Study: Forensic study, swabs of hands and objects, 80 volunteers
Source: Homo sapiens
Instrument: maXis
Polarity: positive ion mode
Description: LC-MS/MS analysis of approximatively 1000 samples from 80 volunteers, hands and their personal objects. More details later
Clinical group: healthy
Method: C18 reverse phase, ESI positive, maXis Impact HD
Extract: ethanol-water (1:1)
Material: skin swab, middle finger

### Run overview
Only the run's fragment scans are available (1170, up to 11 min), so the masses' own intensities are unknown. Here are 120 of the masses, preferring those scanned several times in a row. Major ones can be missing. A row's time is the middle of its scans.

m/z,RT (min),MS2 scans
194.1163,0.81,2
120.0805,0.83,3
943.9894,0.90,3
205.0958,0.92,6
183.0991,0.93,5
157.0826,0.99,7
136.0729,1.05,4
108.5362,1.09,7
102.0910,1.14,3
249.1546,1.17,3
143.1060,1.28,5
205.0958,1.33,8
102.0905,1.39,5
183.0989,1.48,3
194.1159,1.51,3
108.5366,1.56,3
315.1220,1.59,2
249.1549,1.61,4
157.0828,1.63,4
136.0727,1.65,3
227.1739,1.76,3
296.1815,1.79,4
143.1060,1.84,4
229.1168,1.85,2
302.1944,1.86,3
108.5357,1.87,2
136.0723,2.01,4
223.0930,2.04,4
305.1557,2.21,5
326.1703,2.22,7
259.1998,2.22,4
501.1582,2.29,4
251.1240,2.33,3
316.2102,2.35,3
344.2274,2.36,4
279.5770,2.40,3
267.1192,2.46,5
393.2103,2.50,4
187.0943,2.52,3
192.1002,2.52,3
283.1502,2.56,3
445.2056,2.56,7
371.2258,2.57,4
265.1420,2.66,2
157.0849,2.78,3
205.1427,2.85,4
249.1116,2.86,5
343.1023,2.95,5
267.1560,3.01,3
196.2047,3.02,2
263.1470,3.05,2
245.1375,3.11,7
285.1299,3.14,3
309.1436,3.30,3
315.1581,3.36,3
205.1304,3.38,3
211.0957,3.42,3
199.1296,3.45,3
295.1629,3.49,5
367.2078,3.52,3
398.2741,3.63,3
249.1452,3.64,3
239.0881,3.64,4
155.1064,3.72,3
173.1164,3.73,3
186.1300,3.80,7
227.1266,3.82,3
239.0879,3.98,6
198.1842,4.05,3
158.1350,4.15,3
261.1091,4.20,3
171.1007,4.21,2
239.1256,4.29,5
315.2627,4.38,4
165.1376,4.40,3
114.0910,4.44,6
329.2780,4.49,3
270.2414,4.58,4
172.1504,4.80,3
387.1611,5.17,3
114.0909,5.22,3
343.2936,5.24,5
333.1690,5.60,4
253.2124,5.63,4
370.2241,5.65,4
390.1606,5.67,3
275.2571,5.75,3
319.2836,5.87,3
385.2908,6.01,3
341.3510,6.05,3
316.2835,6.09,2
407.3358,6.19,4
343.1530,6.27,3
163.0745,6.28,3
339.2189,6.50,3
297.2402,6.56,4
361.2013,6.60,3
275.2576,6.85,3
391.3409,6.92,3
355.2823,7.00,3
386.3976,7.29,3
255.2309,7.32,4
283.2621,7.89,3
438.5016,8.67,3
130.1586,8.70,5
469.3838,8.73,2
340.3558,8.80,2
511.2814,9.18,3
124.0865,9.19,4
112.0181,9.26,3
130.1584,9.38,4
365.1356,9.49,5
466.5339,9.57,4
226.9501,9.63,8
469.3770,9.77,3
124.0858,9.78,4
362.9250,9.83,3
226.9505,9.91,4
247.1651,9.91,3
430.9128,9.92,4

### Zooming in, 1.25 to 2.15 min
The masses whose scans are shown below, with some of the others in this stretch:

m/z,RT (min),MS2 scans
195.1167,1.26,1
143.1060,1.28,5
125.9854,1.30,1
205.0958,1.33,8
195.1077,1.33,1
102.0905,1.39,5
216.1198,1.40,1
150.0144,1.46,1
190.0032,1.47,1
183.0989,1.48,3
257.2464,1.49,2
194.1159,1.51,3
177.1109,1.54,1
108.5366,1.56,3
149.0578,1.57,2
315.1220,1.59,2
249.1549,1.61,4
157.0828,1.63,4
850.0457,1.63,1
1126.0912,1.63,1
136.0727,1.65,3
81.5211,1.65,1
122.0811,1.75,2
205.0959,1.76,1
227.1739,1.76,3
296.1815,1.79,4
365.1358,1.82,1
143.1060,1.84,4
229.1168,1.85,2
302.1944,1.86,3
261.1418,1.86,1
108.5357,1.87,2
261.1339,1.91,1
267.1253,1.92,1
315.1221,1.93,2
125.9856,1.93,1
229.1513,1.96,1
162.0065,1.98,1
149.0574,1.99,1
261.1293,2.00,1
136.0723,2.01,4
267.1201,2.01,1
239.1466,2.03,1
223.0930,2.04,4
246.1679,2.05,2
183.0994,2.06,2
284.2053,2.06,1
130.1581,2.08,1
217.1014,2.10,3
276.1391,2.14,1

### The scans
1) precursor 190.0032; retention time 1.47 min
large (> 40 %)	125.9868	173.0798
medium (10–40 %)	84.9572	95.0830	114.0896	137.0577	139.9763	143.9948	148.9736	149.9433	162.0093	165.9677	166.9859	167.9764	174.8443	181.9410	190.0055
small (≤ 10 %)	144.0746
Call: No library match. Formula: undetermined. Neutral losses: CO to 162.0093, CH2O2 + H2O to 125.9868.

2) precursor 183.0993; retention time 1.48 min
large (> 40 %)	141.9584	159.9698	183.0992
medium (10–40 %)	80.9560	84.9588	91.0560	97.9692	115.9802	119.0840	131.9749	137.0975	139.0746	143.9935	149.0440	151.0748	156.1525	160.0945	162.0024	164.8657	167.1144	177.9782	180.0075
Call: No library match. Formula: undetermined. Neutral losses: CH2O2 + H2O to 119.0840.

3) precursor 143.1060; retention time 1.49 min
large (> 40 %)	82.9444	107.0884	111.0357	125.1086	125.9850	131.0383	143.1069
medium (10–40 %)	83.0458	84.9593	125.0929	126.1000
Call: Composition C8H15O2+; not identified further. Some main peaks are unassigned, so the spectrum may be mixed.

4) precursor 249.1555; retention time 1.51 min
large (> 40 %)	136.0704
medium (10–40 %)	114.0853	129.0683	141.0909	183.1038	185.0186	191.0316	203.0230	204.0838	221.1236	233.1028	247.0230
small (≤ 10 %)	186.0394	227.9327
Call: Ion formula probably C12H22N2NaO2+. Another ion of the same compound would help confirm this. Some main peaks are unassigned, so the spectrum may be mixed.

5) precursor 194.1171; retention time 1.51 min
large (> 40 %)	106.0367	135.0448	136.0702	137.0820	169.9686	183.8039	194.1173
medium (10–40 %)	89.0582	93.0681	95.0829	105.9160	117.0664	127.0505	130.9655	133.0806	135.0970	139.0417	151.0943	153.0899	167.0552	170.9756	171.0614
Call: C11H16NO2+; most likely C11H15NO2 as [M+H]+. No structure assigned. Some main peaks are unassigned, so the spectrum may be mixed.

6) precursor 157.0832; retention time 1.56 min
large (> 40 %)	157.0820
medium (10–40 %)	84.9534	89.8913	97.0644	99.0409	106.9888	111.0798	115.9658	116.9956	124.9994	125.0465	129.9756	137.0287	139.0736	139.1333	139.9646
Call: Ion formula probably C6H14NaO3+. This spectrum alone may not be enough to confirm it. Some main peaks are unassigned, so the spectrum may be mixed.

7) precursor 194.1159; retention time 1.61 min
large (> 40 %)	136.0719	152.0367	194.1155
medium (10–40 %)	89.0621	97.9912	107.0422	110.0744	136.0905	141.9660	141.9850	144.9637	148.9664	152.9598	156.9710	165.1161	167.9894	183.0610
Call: Ion formula probably C11H16NO2+. A better scan would help confirm this. Some main peaks are unassigned, so the spectrum may be mixed.

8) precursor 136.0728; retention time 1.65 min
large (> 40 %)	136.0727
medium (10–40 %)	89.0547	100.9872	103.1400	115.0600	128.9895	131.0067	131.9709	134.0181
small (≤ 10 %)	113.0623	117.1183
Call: Ion formula probably C6H11NNaO+. A better scan would help confirm this.

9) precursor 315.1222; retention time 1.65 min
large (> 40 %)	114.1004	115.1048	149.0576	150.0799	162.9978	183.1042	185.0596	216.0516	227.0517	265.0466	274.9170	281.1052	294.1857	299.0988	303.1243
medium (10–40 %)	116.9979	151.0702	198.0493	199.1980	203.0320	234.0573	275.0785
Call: Ion formula probably C18H19O5+. Some main peaks are unassigned, so the spectrum may be mixed.

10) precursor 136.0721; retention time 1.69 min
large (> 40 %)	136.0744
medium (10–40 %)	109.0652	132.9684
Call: Ion formula probably C6H11NNaO+. A better scan would help confirm this.

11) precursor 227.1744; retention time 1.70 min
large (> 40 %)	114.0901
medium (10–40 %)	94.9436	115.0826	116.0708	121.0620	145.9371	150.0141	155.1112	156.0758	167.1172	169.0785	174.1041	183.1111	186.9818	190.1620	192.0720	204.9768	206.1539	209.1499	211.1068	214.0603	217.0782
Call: Ion formula probably C12H23N2O2+. Some main peaks are unassigned, so the spectrum may be mixed.

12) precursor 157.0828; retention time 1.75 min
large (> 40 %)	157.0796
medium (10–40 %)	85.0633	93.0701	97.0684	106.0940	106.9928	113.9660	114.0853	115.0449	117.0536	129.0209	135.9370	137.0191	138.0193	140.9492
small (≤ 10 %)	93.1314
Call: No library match. Formula: undetermined.

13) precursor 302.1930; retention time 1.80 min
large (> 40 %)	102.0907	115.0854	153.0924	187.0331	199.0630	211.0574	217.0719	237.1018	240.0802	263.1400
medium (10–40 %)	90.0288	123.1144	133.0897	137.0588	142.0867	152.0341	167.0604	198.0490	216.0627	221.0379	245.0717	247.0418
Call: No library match. Formula: undetermined. By mass alone: 115.0854 C5H11N2O+.

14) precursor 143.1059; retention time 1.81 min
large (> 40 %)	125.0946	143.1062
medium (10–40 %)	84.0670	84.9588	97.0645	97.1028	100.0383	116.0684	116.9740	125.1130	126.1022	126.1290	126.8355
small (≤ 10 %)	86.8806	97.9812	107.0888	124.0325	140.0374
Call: Composition C8H15O2+; not identified further.

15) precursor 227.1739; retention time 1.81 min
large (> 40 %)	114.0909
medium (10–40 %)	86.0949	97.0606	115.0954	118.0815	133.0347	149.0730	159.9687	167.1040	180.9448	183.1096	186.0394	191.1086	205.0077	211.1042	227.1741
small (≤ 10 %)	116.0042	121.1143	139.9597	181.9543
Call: Ion formula probably C12H23N2O2+. A better scan would help confirm this. Some main peaks are unassigned, so the spectrum may be mixed.

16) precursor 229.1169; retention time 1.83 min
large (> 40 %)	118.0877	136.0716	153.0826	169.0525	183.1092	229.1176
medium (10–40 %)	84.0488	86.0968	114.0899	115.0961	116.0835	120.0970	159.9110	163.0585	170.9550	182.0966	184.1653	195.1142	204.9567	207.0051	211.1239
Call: Composition C10H17N2O4+; not identified further. A better scan would help confirm this.

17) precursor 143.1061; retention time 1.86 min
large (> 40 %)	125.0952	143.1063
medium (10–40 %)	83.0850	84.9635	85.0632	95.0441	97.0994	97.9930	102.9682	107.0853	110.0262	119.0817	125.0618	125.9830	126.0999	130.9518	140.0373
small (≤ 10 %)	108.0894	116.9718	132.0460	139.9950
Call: Composition C8H15O2+; not identified further.

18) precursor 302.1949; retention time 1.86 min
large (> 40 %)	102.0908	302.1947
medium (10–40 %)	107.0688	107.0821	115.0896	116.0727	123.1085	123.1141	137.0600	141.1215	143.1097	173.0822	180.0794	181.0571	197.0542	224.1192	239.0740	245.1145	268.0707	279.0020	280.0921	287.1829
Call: Ion formula probably C15H28NO5+. Some main peaks are unassigned, so the spectrum may be mixed.

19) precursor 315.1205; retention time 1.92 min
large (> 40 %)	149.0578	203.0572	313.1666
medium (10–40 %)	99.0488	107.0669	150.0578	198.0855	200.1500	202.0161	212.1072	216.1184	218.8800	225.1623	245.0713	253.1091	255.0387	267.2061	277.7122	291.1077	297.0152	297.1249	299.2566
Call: Ion formula probably C18H19O5+. A better scan would help confirm this. Some main peaks are unassigned, so the spectrum may be mixed.

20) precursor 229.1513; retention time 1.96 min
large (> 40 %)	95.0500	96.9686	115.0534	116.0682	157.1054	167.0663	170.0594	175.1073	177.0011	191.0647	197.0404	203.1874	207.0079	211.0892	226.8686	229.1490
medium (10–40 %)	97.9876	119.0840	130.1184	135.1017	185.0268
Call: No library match. Formula: undetermined. By mass alone: 135.1017 C6H15O3+.

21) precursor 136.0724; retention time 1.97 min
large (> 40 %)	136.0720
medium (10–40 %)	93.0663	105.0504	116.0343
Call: Ion formula probably C6H11NNaO+. Another ion of the same compound would help confirm this.

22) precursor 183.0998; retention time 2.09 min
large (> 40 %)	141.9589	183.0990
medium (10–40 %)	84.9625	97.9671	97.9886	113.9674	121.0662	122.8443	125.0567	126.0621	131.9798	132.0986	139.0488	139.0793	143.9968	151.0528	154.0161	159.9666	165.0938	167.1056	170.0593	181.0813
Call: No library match. Formula: undetermined.

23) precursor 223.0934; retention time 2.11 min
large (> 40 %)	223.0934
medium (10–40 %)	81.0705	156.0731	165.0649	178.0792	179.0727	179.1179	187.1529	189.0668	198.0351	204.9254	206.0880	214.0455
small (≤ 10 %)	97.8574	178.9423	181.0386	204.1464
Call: Composition C10H16NaO4+; not identified further. Another ion of the same compound would help confirm this. Some main peaks are unassigned, so the spectrum may be mixed.

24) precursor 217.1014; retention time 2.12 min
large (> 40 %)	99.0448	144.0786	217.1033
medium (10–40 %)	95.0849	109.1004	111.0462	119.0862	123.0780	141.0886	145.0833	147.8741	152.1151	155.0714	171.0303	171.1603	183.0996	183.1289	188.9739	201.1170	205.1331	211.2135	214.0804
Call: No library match. Formula: undetermined. By mass alone: 109.1004 C8H13+, 99.0448 C5H7O2+, 95.0849 C7H11+.

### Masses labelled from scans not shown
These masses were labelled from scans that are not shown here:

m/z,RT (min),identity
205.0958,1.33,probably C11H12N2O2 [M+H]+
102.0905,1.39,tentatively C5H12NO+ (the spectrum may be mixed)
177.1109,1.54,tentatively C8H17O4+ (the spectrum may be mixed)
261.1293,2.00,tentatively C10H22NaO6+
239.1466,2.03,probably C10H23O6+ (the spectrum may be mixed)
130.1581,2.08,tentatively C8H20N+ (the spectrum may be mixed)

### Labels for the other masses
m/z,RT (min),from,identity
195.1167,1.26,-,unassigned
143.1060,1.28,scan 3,probably C8H15O2+ (the spectrum may be mixed)
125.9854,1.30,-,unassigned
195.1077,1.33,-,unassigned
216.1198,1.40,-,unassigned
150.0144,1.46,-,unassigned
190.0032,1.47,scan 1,unassigned
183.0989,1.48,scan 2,unassigned
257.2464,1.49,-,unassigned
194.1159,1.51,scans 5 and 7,probably C11H15NO2 [M+H]+ (the spectrum may be mixed)
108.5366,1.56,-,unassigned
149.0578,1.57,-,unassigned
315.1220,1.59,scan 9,tentatively C18H19O5+ (the spectrum may be mixed)
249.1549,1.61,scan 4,tentatively C12H22N2NaO2+ (the spectrum may be mixed)
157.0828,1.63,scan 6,tentatively C6H14NaO3+ (the spectrum may be mixed)
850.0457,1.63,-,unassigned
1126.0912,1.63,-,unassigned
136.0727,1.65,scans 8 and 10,tentatively C6H11NNaO+
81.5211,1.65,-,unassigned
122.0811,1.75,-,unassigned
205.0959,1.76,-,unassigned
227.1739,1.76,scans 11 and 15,tentatively C12H23N2O2+ (the spectrum may be mixed)
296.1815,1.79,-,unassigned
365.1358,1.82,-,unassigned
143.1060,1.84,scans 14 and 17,probably C8H15O2+
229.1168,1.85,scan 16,probably C10H17N2O4+
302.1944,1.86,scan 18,tentatively C15H28NO5+ (the spectrum may be mixed)
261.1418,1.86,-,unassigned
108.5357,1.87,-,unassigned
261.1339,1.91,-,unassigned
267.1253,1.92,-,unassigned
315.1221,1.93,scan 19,tentatively C18H19O5+ (the spectrum may be mixed)
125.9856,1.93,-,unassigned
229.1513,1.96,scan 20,unassigned
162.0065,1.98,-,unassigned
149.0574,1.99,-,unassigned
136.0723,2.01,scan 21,tentatively C6H11NNaO+
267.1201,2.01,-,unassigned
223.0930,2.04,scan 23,probably C10H16NaO4+ (the spectrum may be mixed)
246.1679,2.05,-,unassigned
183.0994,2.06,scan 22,unassigned
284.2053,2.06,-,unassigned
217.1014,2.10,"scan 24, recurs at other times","unassigned (perhaps background, or a peak's tail)"
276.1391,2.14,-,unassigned